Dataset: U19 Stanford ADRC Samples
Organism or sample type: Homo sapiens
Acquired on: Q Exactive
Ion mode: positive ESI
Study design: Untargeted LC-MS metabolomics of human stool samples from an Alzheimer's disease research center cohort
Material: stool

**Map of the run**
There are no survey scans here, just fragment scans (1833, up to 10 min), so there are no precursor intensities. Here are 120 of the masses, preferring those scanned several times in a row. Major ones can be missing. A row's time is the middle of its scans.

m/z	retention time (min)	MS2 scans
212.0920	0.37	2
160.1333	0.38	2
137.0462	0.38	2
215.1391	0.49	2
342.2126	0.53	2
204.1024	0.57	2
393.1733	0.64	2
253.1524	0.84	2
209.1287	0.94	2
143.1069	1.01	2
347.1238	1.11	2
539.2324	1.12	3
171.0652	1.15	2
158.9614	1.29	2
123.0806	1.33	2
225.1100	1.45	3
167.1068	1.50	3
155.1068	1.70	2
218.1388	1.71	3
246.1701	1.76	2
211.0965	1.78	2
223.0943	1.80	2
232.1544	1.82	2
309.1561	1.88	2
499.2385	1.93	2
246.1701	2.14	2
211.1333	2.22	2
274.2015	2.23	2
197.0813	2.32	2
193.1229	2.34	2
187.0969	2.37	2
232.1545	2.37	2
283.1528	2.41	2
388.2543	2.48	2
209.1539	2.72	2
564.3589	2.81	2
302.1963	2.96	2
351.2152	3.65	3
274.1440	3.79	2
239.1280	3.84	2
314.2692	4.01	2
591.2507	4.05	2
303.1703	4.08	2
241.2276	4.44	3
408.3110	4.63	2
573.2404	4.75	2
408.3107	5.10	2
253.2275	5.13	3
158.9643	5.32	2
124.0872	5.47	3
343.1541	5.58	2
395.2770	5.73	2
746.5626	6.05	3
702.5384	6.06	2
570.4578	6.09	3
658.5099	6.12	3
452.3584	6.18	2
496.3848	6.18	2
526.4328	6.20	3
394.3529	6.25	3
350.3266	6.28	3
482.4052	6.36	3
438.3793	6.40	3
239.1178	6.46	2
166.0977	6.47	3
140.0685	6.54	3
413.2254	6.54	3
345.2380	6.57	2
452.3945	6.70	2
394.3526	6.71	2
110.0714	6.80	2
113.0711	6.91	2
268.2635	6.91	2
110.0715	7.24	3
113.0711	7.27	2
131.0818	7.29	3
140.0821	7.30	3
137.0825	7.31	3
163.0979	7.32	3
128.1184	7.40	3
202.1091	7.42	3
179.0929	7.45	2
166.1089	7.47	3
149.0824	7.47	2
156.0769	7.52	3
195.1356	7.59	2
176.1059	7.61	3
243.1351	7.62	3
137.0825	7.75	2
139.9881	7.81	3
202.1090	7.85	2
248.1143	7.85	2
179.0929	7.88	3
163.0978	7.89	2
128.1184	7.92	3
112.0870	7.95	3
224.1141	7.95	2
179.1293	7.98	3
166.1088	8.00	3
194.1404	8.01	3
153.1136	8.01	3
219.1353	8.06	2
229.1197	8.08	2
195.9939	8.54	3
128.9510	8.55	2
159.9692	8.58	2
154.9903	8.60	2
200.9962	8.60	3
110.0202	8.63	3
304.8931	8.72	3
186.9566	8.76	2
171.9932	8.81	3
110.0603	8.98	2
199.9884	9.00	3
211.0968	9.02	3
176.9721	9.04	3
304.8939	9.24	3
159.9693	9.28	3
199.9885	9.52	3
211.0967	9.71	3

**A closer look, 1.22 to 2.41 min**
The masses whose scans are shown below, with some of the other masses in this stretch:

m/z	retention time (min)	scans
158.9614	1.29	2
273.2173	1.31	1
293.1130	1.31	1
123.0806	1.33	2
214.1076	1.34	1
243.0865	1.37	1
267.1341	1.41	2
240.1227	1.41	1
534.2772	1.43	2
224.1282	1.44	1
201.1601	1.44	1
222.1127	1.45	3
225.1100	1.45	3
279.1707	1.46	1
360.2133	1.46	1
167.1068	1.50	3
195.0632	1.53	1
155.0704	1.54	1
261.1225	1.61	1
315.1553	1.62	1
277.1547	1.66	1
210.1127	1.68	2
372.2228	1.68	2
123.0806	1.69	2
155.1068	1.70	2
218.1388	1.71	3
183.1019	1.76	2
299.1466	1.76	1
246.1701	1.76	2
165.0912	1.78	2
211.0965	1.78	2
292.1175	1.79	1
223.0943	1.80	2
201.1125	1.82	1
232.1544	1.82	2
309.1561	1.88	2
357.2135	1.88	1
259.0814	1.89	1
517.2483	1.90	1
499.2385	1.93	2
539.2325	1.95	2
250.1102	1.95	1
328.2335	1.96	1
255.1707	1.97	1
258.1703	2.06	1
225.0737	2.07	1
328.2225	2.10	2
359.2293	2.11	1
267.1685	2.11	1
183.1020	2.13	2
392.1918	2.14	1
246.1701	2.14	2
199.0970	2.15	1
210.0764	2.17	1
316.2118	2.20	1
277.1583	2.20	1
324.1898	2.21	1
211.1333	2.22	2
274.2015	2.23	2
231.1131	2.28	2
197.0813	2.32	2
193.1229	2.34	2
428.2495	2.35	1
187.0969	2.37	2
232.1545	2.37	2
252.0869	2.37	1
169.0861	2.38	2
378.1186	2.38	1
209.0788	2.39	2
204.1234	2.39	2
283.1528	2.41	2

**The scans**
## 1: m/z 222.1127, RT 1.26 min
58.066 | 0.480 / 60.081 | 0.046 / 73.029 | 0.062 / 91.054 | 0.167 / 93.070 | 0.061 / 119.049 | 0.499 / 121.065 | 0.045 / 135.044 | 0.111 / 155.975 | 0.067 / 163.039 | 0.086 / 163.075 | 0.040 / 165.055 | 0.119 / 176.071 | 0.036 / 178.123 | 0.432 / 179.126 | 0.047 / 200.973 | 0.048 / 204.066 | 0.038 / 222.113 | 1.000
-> The ion is C12H16NO3+. Estimated probability 1.00.
Peaks: m/z 58.066 C3H8N+; m/z 60.081 C3H10N+; m/z 73.029 C3H5O2+; m/z 91.054 C7H7+; m/z 93.070 C7H9+; m/z 119.049 C8H7O+; m/z 121.065 C8H9O+; m/z 135.044 C8H7O2+ loss of C4H9NO; m/z 163.039 C9H7O3+ loss of C3H9N; m/z 163.075 C10H11O2+ loss of C2H5NO; m/z 165.055 C9H9O3+ loss of C3H7N; m/z 176.071 C10H10NO2+ loss of C2H6O; m/z 178.123 C11H16NO+ loss of CO2; m/z 222.113 C12H16NO3+ precursor

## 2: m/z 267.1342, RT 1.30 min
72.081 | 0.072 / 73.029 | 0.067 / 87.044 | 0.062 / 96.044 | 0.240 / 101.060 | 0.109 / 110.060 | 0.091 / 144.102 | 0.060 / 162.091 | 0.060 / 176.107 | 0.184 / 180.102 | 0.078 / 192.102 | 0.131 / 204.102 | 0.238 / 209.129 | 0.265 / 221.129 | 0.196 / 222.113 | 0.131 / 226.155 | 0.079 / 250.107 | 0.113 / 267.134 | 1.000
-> C13H19N2O4+; most likely C13H18N2O4 as [M+H]+. No structure assigned. Estimated probability 0.80.
Peaks: m/z 72.081 C4H10N+; m/z 73.029 C3H5O2+; m/z 87.044 C4H7O2+; m/z 96.044 C5H6NO+; m/z 101.060 C5H9O2+; m/z 110.060 C6H8NO+; m/z 144.102 C7H14NO2+; m/z 162.091 C10H12NO+; m/z 176.107 C11H14NO+ loss of C2H5NO3; m/z 180.102 C10H14NO2+ loss of C3H5NO2; m/z 192.102 C11H14NO2+ loss of C2H5NO2; m/z 204.102 C12H14NO2+ loss of CH5NO2; m/z 209.129 C11H17N2O2+ loss of C2H2O2; m/z 221.129 C12H17N2O2+ loss of CH2O2; m/z 222.113 C12H16NO3+ loss of CH3NO; m/z 250.107 C13H16NO4+ loss of NH3; m/z 267.134 C13H19N2O4+ precursor

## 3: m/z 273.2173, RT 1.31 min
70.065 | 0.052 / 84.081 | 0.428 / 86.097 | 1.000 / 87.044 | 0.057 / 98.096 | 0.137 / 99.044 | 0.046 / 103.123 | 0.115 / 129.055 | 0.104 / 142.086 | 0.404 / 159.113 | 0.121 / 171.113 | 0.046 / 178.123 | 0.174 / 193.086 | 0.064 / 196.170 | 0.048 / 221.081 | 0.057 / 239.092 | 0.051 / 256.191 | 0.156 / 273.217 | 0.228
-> C14H29N2O3+; most likely C14H28N2O3 as [M+H]+. No structure assigned. Estimated probability 0.85.
Peaks: m/z 70.065 C4H8N+; m/z 84.081 C5H10N+; m/z 86.097 C5H12N+; m/z 87.044 C4H7O2+; m/z 98.096 C6H12N+; m/z 99.044 C5H7O2+; m/z 103.123 C5H15N2+; m/z 129.055 C6H9O3+; m/z 142.086 C7H12NO2+; m/z 159.113 C7H15N2O2+; m/z 171.113 C8H15N2O2+; m/z 178.123 C11H16NO+; m/z 196.170 C12H22NO+ loss of C2H7NO2; m/z 256.191 C14H26NO3+ loss of NH3; m/z 273.217 C14H29N2O3+ precursor

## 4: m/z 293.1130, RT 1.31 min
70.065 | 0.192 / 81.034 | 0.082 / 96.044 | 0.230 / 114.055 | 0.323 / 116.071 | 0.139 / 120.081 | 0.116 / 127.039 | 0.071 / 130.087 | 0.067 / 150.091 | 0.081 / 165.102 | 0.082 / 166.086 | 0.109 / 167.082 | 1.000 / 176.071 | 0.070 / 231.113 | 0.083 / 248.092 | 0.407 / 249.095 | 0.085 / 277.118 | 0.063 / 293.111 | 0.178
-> C14H17N2O5+; most likely C14H16N2O5 as [M+H]+. No structure assigned. Estimated probability 0.85.
Peaks: m/z 70.065 C4H8N+; m/z 81.034 C5H5O+; m/z 96.044 C5H6NO+; m/z 114.055 C5H8NO2+; m/z 116.071 C5H10NO2+; m/z 120.081 C8H10N+; m/z 127.039 C6H7O3+; m/z 130.087 C6H12NO2+; m/z 150.091 C9H12NO+; m/z 165.102 C9H13N2O+; m/z 166.086 C9H12NO2+; m/z 167.082 C8H11N2O2+; m/z 176.071 C10H10NO2+; m/z 231.113 C13H15N2O2+ loss of CH2O3; m/z 248.092 C13H14NO4+ loss of CH3NO; m/z 293.111 C14H17N2O5+ precursor

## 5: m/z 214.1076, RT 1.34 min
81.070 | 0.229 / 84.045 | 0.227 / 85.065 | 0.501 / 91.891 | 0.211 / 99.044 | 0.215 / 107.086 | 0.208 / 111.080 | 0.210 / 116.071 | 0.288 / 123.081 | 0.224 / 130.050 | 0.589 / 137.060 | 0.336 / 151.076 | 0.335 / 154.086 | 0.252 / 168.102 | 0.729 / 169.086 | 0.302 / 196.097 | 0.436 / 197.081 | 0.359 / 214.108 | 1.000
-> The ion is C10H16NO4+. Estimated probability 0.99.
Peaks: m/z 81.070 C6H9+; m/z 84.045 C4H6NO+; m/z 85.065 C5H9O+; m/z 99.044 C5H7O2+; m/z 107.086 C8H11+; m/z 111.080 C7H11O+; m/z 116.071 C5H10NO2+ loss of C5H6O2; m/z 123.081 C8H11O+ loss of C2H5NO3; m/z 130.050 C5H8NO3+ loss of C5H8O; m/z 137.060 C8H9O2+ loss of C2H7NO2; m/z 151.076 C9H11O2+ loss of CH5NO2; m/z 154.086 C8H12NO2+ loss of C2H4O2; m/z 168.102 C9H14NO2+ loss of CH2O2; m/z 169.086 C9H13O3+ loss of CH3NO; m/z 196.097 C10H14NO3+ loss of H2O; m/z 197.081 C10H13O4+ loss of NH3; m/z 214.108 C10H16NO4+ precursor

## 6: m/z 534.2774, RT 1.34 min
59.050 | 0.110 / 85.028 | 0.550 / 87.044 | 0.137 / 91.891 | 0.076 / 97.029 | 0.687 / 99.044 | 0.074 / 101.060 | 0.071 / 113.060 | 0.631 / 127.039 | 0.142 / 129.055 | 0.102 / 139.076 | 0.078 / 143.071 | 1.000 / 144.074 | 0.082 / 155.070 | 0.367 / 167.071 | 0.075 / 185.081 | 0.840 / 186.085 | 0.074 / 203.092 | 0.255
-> Small ions: 167.071 C9H11O3+, 155.070 C8H11O3+, 143.071 C7H11O3+, 139.076 C8H11O2+, 129.055 C6H9O3+, 127.039 C6H7O3+, 113.060 C6H9O2+, 101.060 C5H9O2+, 99.044 C5H7O2+, 97.029 C5H5O2+, 87.044 C4H7O2+, 85.028 C4H5O2+, 59.050 C3H7O+.

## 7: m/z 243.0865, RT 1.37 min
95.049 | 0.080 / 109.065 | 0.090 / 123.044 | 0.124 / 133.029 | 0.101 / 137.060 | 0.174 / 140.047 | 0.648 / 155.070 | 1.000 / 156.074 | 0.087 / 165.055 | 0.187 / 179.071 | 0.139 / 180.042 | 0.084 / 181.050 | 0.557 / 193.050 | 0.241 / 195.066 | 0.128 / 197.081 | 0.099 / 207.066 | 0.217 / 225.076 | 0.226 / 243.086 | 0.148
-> C11H15O6+; most likely C11H14O6 as [M+H]+. No structure assigned. Estimated probability 0.98.
Structure candidates for C11H14O6 [M+H]+, most likely first: 2,3-dihydroxy-1-(4-hydroxy-3,5-dimethoxyphenyl)propan-1-one, COc1cc(C(=O)C(O)CO)cc(OC)c1O (48%); methyl 2-hydroxy-2-(4-hydroxy-3,5-dimethoxyphenyl)acetate, COC(=O)C(O)c1cc(OC)c(O)c(OC)c1 (4%); none of these (48%)
Peaks: m/z 95.049 C6H7O+; m/z 109.065 C7H9O+; m/z 123.044 C7H7O2+; m/z 133.029 C8H5O2+; m/z 137.060 C8H9O2+; m/z 140.047 C7H8O3+•; m/z 155.070 C8H11O3+ loss of C3H4O3; m/z 165.055 C9H9O3+ loss of C2H6O3; m/z 179.071 C10H11O3+ loss of CH2O2 + H2O; m/z 181.050 C9H9O4+ loss of C2H6O2; m/z 193.050 C10H9O4+; m/z 195.066 C10H11O4+ loss of CH4O2; m/z 197.081 C10H13O4+ loss of CH2O2; m/z 207.066 C11H11O4+ loss of 2 H2O; m/z 225.076 C11H13O5+ loss of H2O; m/z 243.086 C11H15O6+ precursor

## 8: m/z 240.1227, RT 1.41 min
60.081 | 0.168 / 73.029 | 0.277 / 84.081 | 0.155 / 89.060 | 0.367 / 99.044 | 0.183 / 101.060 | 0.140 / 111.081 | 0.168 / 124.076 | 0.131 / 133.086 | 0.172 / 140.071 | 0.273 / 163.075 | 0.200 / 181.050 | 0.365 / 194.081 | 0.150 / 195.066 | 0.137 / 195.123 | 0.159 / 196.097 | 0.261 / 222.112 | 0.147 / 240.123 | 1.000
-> Ion formula probably C12H18NO4+. Estimated probability 0.59.
Peaks: m/z 60.081 C3H10N+; m/z 73.029 C3H5O2+; m/z 84.081 C5H10N+; m/z 89.060 C4H9O2+; m/z 99.044 C5H7O2+; m/z 101.060 C5H9O2+; m/z 111.081 C7H11O+; m/z 124.076 C7H10NO+; m/z 133.086 C6H13O3+; m/z 140.071 C7H10NO2+; m/z 163.075 C10H11O2+ loss of C2H7NO2; m/z 181.050 C9H9O4+ loss of C3H9N; m/z 194.081 C10H12NO3+ loss of C2H6O; m/z 195.066 C10H11O4+ loss of C2H7N; m/z 196.097 C10H14NO3+ loss of C2H4O; m/z 222.112 C12H16NO3+ loss of H2O; m/z 240.123 C12H18NO4+ precursor

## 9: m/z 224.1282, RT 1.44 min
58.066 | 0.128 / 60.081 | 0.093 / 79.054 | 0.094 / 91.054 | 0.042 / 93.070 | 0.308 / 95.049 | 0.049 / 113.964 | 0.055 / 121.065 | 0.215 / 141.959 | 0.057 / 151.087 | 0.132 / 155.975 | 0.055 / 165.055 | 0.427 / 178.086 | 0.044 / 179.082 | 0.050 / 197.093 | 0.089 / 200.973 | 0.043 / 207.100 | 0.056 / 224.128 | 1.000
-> The ion is C12H18NO3+. Estimated probability 1.00.
Peaks: m/z 58.066 C3H8N+; m/z 60.081 C3H10N+; m/z 79.054 C6H7+; m/z 91.054 C7H7+; m/z 93.070 C7H9+; m/z 95.049 C6H7O+; m/z 121.065 C8H9O+; m/z 165.055 C9H9O3+ loss of C3H9N; m/z 178.086 C10H12NO2+ loss of C2H6O; m/z 224.128 C12H18NO3+ precursor

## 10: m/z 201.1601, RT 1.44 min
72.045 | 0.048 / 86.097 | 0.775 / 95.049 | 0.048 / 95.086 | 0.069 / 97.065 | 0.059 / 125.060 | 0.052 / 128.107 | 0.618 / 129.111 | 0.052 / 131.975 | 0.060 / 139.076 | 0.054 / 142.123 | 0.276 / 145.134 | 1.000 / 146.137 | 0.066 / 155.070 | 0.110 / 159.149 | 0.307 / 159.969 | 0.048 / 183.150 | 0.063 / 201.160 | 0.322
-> [M+H]+ of C10H20N2O2; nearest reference CCC(=O)NCCCCCNC(C)=O, or a close isomer.
Peaks: m/z 72.045 C3H6NO+; m/z 86.097 C5H12N+; m/z 95.049 C6H7O+; m/z 128.107 C7H14NO+ loss of C3H7NO; m/z 142.123 C8H16NO+ loss of C2H5NO; m/z 145.134 C7H17N2O+ loss of C3H4O; m/z 159.149 C8H19N2O+ loss of C2H2O; m/z 183.150 C10H19N2O+ loss of H2O; m/z 201.160 C10H21N2O2+ precursor

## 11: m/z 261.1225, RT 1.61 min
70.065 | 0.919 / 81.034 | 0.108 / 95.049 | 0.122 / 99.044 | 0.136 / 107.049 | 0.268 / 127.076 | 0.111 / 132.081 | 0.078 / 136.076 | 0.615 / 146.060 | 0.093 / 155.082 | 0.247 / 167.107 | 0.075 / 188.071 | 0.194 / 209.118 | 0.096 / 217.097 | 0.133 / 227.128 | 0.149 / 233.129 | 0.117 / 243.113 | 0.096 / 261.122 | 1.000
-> [M+H]+ of C14H16N2O3; a weak lead is cyclo(tyrosyl-prolyl), O=C1NC(Cc2ccc(O)cc2)C(=O)N2CCCC12 or something close to it. A better scan would help confirm this. Estimated probability 0.66.
Peaks: m/z 70.065 C4H8N+; m/z 81.034 C5H5O+; m/z 95.049 C6H7O+; m/z 99.044 C5H7O2+; m/z 107.049 C7H7O+; m/z 127.076 C7H11O2+; m/z 132.081 C9H10N+; m/z 136.076 C8H10NO+; m/z 146.060 C9H8NO+; m/z 155.082 C7H11N2O2+; m/z 167.107 C10H15O2+ loss of C4H2N2O; m/z 188.071 C11H10NO2+ loss of C3H7NO; m/z 217.097 C12H13N2O2+ loss of C2H4O; m/z 233.129 C13H17N2O2+ loss of CO; m/z 243.113 C14H15N2O2+ loss of H2O; m/z 261.122 C14H17N2O3+ precursor

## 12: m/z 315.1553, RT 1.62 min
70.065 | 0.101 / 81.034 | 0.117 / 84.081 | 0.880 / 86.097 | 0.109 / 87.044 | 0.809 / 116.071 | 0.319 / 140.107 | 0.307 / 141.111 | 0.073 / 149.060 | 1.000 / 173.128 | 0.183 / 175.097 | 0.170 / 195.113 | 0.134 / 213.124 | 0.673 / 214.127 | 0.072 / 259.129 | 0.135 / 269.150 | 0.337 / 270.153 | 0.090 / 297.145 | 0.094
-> C14H23N2O6+; most likely C14H22N2O6 as [M+H]+. No structure assigned. Estimated probability 0.73.
Peaks: m/z 70.065 C4H8N+; m/z 81.034 C5H5O+; m/z 84.081 C5H10N+; m/z 86.097 C5H12N+; m/z 87.044 C4H7O2+; m/z 116.071 C5H10NO2+; m/z 140.107 C8H14NO+; m/z 149.060 C9H9O2+; m/z 173.128 C8H17N2O2+; m/z 175.097 C8H15O4+; m/z 195.113 C10H15N2O2+; m/z 213.124 C10H17N2O3+; m/z 259.129 C11H19N2O5+ loss of C3H4O; m/z 269.150 C13H21N2O4+ loss of CH2O2; m/z 297.145 C14H21N2O5+ loss of H2O

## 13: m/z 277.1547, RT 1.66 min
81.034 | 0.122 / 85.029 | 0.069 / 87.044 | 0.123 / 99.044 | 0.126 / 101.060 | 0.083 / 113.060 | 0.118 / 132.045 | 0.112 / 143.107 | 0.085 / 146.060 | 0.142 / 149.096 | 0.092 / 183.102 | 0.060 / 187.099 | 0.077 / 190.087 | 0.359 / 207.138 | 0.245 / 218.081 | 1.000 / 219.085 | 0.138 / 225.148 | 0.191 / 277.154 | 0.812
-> Ion formula probably C15H21N2O3+. Estimated probability 0.59.
Structure candidates for C15H21N2O3 [M]+, most likely first: C[N+](C)(C)CCOC(=O)Cc1c[nH]c2ccc(O)cc12 (in silico) (9%); C[N+](C)(C)CCOC(=O)CC1C(=O)Nc2ccccc21 (in silico) (4%); none of these (87%)
Peaks: m/z 81.034 C5H5O+; m/z 85.029 C4H5O2+; m/z 87.044 C4H7O2+; m/z 99.044 C5H7O2+; m/z 101.060 C5H9O2+; m/z 113.060 C6H9O2+; m/z 132.045 C8H6NO+; m/z 143.107 C8H15O2+; m/z 146.060 C9H8NO+; m/z 149.096 C10H13O+; m/z 183.102 C10H15O3+ loss of C5H6N2; m/z 190.087 C11H12NO2+ loss of C4H9NO; m/z 207.138 C13H19O2+ loss of C2H2N2O; m/z 218.081 C12H12NO3+ loss of C3H9N; m/z 277.154 C15H21N2O3+ precursor

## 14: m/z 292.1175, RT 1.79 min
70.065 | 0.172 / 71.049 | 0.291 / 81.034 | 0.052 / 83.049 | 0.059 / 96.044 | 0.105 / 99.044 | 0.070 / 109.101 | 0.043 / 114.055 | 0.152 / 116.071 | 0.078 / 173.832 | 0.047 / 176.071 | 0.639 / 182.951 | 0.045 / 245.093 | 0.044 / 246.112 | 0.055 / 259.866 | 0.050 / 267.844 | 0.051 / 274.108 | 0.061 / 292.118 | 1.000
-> Ion formula probably C15H18NO5+. Estimated probability 0.81.
Peaks: m/z 70.065 C4H8N+; m/z 71.049 C4H7O+; m/z 81.034 C5H5O+; m/z 83.049 C5H7O+; m/z 96.044 C5H6NO+; m/z 99.044 C5H7O2+; m/z 109.101 C8H13+; m/z 114.055 C5H8NO2+; m/z 116.071 C5H10NO2+; m/z 176.071 C10H10NO2+; m/z 246.112 C14H16NO3+ loss of CH2O2; m/z 274.108 C15H16NO4+ loss of H2O; m/z 292.118 C15H18NO5+ precursor

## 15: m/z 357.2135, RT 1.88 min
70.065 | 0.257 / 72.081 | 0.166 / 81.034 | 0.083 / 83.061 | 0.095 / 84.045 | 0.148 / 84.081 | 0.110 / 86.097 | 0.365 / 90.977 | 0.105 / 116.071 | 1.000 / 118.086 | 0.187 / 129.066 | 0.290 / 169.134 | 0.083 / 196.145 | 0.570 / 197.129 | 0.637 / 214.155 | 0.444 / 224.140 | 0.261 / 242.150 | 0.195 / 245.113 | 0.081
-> C16H29N4O5+; most likely C16H28N4O5 as [M+H]+. No structure assigned. Estimated probability 0.96.
Structure candidates for C16H28N4O5 [M+H]+, most likely first: Gln-Leu-Pro, CC(C)CC(NC(=O)C(N)CCC(N)=O)C(=O)N1CCCC1C(=O)O (46%); Gln-Ile-Pro, CCC(C)C(NC(=O)C(N)CCC(N)=O)C(=O)N1CCCC1C(=O)O (12%); none of these (42%)
Peaks: m/z 70.065 C4H8N+; m/z 72.081 C4H10N+; m/z 81.034 C5H5O+; m/z 83.061 C4H7N2+; m/z 84.045 C4H6NO+; m/z 84.081 C5H10N+; m/z 86.097 C5H12N+; m/z 116.071 C5H10NO2+; m/z 118.086 C5H12NO2+; m/z 129.066 C5H9N2O2+; m/z 169.134 C9H17N2O+; m/z 196.145 C10H18N3O+; m/z 197.129 C10H17N2O2+; m/z 214.155 C10H20N3O2+; m/z 224.140 C11H18N3O2+; m/z 242.150 C11H20N3O3+; m/z 245.113 C10H17N2O5+

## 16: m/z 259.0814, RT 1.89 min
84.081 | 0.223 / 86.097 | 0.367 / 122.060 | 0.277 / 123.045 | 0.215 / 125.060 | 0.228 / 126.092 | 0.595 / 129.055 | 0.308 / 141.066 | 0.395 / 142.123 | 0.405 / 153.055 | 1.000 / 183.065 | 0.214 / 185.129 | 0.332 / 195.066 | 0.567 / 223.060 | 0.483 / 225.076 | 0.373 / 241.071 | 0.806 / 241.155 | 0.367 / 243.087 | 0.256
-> Neutral losses: H2O to 241.071, 2 H2O to 223.060, CH2O2 + H2O to 195.066. Small ions: 153.055 C8H9O3+, 141.066 C6H9N2O2+, 129.055 C6H9O3+, 125.060 C7H9O2+, 123.045 C7H7O2+, 122.060 C7H8NO+, 84.081 C5H10N+. Commonly read as 84.081 (lysine or pipecolate immonium), though other structures fit.

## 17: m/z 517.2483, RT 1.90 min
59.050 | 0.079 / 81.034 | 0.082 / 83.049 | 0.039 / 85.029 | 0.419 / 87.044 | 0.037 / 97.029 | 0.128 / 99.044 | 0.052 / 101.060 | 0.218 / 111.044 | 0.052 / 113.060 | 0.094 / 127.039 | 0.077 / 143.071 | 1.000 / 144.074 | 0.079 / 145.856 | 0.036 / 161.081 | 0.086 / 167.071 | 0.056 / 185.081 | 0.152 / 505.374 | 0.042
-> Ion formula probably C21H41O14+. Another ion of the same compound would help confirm this. Estimated probability 0.51.
Peaks: m/z 59.050 C3H7O+; m/z 81.034 C5H5O+; m/z 85.029 C4H5O2+; m/z 97.029 C5H5O2+; m/z 99.044 C5H7O2+; m/z 101.060 C5H9O2+; m/z 111.044 C6H7O2+; m/z 113.060 C6H9O2+; m/z 127.039 C6H7O3+; m/z 143.071 C7H11O3+; m/z 161.081 C7H13O4+; m/z 167.071 C9H11O3+; m/z 185.081 C9H13O4+

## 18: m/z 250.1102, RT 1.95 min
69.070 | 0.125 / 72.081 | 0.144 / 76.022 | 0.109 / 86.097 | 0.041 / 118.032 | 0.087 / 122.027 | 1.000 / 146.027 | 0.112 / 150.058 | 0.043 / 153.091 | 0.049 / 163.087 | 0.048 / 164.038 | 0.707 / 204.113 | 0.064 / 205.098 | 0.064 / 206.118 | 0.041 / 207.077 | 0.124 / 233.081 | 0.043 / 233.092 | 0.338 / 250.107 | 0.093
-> C10H20NO4S+; most likely C10H19NO4S as [M+H]+. No structure assigned. Estimated probability 0.93. Class: Carboxylic acids and derivatives.
Structure candidates for C10H19NO4S [M+H]+, most likely first: N-acetylfelinine*, CC(=O)NC(CSC(C)(C)CCO)C(=O)O (17%); CC(=O)NC(CSCCC(C)(C)O)C(=O)O (4%); none of these (79%)
Peaks: m/z 69.070 C5H9+; m/z 72.081 C4H10N+; m/z 76.022 C2H6NS+; m/z 86.097 C5H12N+; m/z 118.032 C4H8NOS+; m/z 122.027 C3H8NO2S+; m/z 146.027 C5H8NO2S+; m/z 150.058 C5H12NO2S+; m/z 153.091 C9H13O2+; m/z 164.038 C5H10NO3S+ loss of C5H10O

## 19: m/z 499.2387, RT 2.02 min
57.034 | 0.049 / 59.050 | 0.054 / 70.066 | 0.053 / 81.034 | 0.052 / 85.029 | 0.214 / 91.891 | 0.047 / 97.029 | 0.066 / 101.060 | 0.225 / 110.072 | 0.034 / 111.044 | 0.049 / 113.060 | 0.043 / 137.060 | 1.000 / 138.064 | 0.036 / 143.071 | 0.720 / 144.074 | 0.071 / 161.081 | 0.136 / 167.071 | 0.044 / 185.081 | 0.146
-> Ion formula probably C21H39O13+. A better scan would help confirm this. Estimated probability 0.89.
Peaks: m/z 57.034 C3H5O+; m/z 59.050 C3H7O+; m/z 81.034 C5H5O+; m/z 85.029 C4H5O2+; m/z 97.029 C5H5O2+; m/z 101.060 C5H9O2+; m/z 111.044 C6H7O2+; m/z 113.060 C6H9O2+; m/z 137.060 C8H9O2+; m/z 143.071 C7H11O3+; m/z 161.081 C7H13O4+; m/z 167.071 C9H11O3+; m/z 185.081 C9H13O4+

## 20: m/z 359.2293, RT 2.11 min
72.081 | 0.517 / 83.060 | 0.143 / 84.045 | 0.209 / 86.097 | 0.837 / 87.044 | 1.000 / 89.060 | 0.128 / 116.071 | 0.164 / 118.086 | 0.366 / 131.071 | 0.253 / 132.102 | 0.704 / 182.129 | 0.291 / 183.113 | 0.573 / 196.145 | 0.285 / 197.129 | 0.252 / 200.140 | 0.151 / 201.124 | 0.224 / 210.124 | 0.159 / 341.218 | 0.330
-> C16H31N4O5+; most likely C16H30N4O5 as [M+H]+. No structure assigned. Estimated probability 0.99.
Peaks: m/z 72.081 C4H10N+; m/z 83.060 C4H7N2+; m/z 84.045 C4H6NO+; m/z 86.097 C5H12N+; m/z 87.044 C4H7O2+; m/z 89.060 C4H9O2+; m/z 116.071 C5H10NO2+; m/z 118.086 C5H12NO2+; m/z 131.071 C6H11O3+; m/z 132.102 C6H14NO2+; m/z 182.129 C9H16N3O+; m/z 183.113 C9H15N2O2+; m/z 196.145 C10H18N3O+; m/z 197.129 C10H17N2O2+; m/z 200.140 C9H18N3O2+; m/z 201.124 C9H17N2O3+; m/z 210.124 C10H16N3O2+; m/z 341.218 C16H29N4O4+ loss of H2O

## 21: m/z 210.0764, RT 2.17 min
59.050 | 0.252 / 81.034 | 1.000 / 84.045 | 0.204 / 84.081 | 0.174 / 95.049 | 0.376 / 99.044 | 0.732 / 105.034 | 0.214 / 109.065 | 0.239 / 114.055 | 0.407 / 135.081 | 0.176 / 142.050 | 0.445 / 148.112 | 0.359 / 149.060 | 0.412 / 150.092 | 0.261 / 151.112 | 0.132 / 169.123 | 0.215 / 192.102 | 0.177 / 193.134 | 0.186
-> C10H12NO4+; most likely C10H11NO4 as [M+H]+. No structure assigned. Estimated probability 0.97.
Structure candidates for C10H11NO4 [M+H]+, most likely first: 1-(furan-2-ylmethyl)-5-oxopyrrolidine-2-carboxylic acid, O=C(O)C1CCC(=O)N1Cc1ccco1 (44%); 1-(2-furylmethyl)-5-oxopyrrolidine-3-carboxylic acid, O=C(O)C1CC(=O)N(Cc2ccco2)C1 (28%); furan-2-ylmethyl (2S)-5-oxopyrrolidine-2-carboxylate, O=C1CCC(C(=O)OCc2ccco2)N1 (3%); 1-(furan-3-ylmethyl)-5-oxopyrrolidine-2-carboxylic acid, O=C(O)C1CCC(=O)N1Cc1ccoc1 (3%); none of these (22%)
Peaks: m/z 59.050 C3H7O+; m/z 81.034 C5H5O+; m/z 84.045 C4H6NO+; m/z 95.049 C6H7O+; m/z 99.044 C5H7O2+; m/z 105.034 C7H5O+; m/z 109.065 C7H9O+; m/z 114.055 C5H8NO2+ loss of C5H4O2; m/z 135.081 C9H11O+ loss of CHNO3; m/z 142.050 C6H8NO3+ loss of C4H4O; m/z 149.060 C9H9O2+ loss of CH3NO2

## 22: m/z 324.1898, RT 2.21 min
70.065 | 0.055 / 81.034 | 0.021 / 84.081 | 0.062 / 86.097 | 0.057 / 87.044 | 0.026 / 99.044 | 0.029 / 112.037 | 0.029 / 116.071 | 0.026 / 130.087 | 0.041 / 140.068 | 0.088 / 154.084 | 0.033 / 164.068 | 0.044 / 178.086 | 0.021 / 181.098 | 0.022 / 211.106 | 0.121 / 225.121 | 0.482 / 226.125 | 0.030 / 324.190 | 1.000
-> C14H27N3NaO4+; most likely C14H27N3O4 as [M+Na]+. No structure assigned. Estimated probability 0.93.
Structure candidates for C14H27N3O4 [M+Na]+, most likely first: Leu-Ala-Val, CC(C)CC(N)C(=O)NC(C)C(=O)NC(C(=O)O)C(C)C (8%); Ile-Ala-Val, CCC(C)C(N)C(=O)NC(C)C(=O)NC(C(=O)O)C(C)C (7%); Ala-Leu-Val, CC(C)CC(NC(=O)C(C)N)C(=O)NC(C(=O)O)C(C)C (6%); Ala-Ile-Val, CCC(C)C(NC(=O)C(C)N)C(=O)NC(C(=O)O)C(C)C (5%); none of these (74%)
Peaks: m/z 70.065 C4H8N+; m/z 81.034 C5H5O+; m/z 84.081 C5H10N+; m/z 86.097 C5H12N+; m/z 87.044 C4H7O2+; m/z 99.044 C5H7O2+; m/z 112.037 C3H7NNaO2+; m/z 116.071 C5H10NO2+; m/z 130.087 C6H12NO2+; m/z 140.068 C5H11NNaO2+; m/z 154.084 C6H13NNaO2+; m/z 164.068 C7H11NNaO2+; m/z 178.086 C10H12NO2+; m/z 181.098 C9H13N2O2+; m/z 211.106 C8H16N2NaO3+; m/z 225.121 C9H18N2NaO3+ loss of C5H9NO; m/z 324.190 C14H27N3NaO4+ precursor

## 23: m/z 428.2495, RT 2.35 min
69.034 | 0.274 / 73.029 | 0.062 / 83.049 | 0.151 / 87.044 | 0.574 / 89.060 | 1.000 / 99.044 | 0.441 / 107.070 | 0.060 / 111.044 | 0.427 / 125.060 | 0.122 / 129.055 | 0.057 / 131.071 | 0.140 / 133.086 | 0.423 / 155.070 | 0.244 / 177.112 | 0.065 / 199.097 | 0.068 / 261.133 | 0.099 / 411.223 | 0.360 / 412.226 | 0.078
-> C18H38NO10+; most likely C18H34O10 as [M+NH4]+. No structure assigned. Estimated probability 0.98.
Peaks: m/z 69.034 C4H5O+; m/z 73.029 C3H5O2+; m/z 83.049 C5H7O+; m/z 87.044 C4H7O2+; m/z 89.060 C4H9O2+; m/z 99.044 C5H7O2+; m/z 107.070 C4H11O3+; m/z 111.044 C6H7O2+; m/z 125.060 C7H9O2+; m/z 129.055 C6H9O3+; m/z 131.071 C6H11O3+; m/z 133.086 C6H13O3+; m/z 155.070 C8H11O3+; m/z 177.112 C8H17O4+; m/z 199.097 C10H15O4+; m/z 411.223 C18H35O10+ loss of NH3

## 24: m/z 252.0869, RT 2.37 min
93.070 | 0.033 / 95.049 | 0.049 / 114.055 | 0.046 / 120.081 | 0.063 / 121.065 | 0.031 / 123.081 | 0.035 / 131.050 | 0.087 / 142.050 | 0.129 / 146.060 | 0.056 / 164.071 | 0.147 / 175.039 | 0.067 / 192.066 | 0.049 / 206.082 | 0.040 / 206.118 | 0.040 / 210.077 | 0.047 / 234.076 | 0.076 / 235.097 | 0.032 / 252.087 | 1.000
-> The ion is C12H14NO5+. Estimated probability 1.00.
Peaks: m/z 93.070 C7H9+; m/z 95.049 C6H7O+; m/z 114.055 C5H8NO2+; m/z 120.081 C8H10N+; m/z 121.065 C8H9O+; m/z 123.081 C8H11O+; m/z 131.050 C9H7O+; m/z 142.050 C6H8NO3+; m/z 146.060 C9H8NO+; m/z 164.071 C9H10NO2+ loss of C3H4O3; m/z 175.039 C10H7O3+ loss of C2H7NO2; m/z 192.066 C10H10NO3+ loss of C2H4O2; m/z 206.082 C11H12NO3+ loss of CH2O2; m/z 210.077 C10H12NO4+ loss of C2H2O; m/z 234.076 C12H12NO4+ loss of H2O; m/z 252.087 C12H14NO5+ precursor

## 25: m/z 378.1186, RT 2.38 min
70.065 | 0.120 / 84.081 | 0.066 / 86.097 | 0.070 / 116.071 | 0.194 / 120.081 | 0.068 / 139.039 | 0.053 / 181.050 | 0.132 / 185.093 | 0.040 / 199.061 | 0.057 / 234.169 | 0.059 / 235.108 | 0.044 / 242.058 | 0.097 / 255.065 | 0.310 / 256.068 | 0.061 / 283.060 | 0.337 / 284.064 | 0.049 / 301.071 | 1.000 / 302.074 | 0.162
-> C18H20NO8+; most likely C18H16O8 as [M+NH4]+. No structure assigned. Estimated probability 0.96.
Peaks: m/z 139.039 C7H7O3+; m/z 181.050 C9H9O4+; m/z 199.061 C9H11O5+; m/z 255.065 C15H11O4+; m/z 283.060 C16H11O5+; m/z 301.071 C16H13O6+ loss of C2H7NO2

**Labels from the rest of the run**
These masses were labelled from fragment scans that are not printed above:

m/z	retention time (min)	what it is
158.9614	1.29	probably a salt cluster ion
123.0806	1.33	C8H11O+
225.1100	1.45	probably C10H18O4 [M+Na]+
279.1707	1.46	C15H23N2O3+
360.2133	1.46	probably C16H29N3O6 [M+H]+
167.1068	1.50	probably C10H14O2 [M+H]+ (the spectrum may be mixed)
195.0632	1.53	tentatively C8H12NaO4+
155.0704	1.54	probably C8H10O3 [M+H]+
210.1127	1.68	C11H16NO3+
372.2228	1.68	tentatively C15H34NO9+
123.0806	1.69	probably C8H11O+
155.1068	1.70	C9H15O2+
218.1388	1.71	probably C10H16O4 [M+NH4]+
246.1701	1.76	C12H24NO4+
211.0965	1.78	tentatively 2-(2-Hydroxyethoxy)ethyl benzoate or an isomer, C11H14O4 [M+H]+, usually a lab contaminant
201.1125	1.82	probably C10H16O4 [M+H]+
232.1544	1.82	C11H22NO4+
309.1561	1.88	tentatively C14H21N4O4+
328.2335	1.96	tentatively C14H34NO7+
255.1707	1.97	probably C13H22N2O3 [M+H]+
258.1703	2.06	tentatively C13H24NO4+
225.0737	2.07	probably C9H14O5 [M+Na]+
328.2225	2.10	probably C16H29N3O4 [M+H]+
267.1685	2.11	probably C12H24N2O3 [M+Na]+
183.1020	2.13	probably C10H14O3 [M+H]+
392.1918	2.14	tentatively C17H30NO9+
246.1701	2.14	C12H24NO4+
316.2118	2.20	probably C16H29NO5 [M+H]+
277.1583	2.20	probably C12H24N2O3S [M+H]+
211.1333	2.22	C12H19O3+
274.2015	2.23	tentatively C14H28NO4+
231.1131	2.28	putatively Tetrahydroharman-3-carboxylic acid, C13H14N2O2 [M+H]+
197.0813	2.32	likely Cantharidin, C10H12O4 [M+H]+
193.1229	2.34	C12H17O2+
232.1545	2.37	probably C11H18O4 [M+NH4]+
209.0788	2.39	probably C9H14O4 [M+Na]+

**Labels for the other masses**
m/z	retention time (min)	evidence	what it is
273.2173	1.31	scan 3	probably C14H28N2O3 [M+H]+
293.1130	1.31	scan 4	probably C14H16N2O5 [M+H]+
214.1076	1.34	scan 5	C10H16NO4+
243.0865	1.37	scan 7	probably C11H14O6 [M+H]+
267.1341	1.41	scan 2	probably C13H18N2O4 [M+H]+
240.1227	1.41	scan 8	tentatively C12H18NO4+
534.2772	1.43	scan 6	unknown
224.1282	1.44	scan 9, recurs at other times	C12H18NO3+ (perhaps background, or a peak's tail)
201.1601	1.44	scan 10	tentatively CCC(=O)NCCCCCNC(C)=O or an isomer, C10H20N2O2 [M+H]+
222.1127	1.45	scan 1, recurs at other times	C12H16NO3+ (perhaps background, or a peak's tail)
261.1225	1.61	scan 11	tentatively cyclo(tyrosyl-prolyl) or an isomer, C14H16N2O3 [M+H]+
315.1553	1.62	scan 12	probably C14H22N2O6 [M+H]+
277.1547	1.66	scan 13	tentatively C15H21N2O3+
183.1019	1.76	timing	probably [M+H-H2O]+ of the molecule that gives 201.1125 (C10H16O4)
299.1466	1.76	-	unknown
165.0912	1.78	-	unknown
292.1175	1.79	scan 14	tentatively C15H18NO5+
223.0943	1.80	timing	probably [M+Na]+ of the molecule that gives 201.1125 (C10H16O4)
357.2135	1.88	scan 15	probably C16H28N4O5 [M+H]+
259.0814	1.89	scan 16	unknown
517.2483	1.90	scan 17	tentatively C21H41O14+
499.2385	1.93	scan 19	tentatively C21H39O13+
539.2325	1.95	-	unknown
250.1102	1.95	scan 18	probably C10H19NO4S [M+H]+
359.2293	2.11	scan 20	probably C16H30N4O5 [M+H]+
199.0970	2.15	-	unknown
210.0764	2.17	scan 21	probably C10H11NO4 [M+H]+
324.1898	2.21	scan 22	probably C14H27N3O4 [M+Na]+
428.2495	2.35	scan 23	probably C18H34O10 [M+NH4]+, in a PEG-type series, so probably a contaminant
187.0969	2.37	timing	probably [M+H]+ of the molecule that gives 209.0788 (C9H14O4)
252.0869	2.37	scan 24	C12H14NO5+
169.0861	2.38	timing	probably [M+H-H2O]+ of the molecule that gives 209.0788 (C9H14O4)
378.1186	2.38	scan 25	probably C18H16O8 [M+NH4]+
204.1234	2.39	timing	probably [M+NH4]+ of the molecule that gives 209.0788 (C9H14O4)
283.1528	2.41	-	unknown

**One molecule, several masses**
- At 1.82 min, 3 masses probably come from one molecule, C10H16O4: 201.1125 [M+H]+, 223.0943 [M+Na]+ and 183.1019 [M+H-H2O]+.
- At 2.39 min, 4 masses probably come from one molecule, C9H14O4: 209.0788 [M+Na]+, 187.0969 [M+H]+, 204.1234 [M+NH4]+ and 169.0861 [M+H-H2O]+.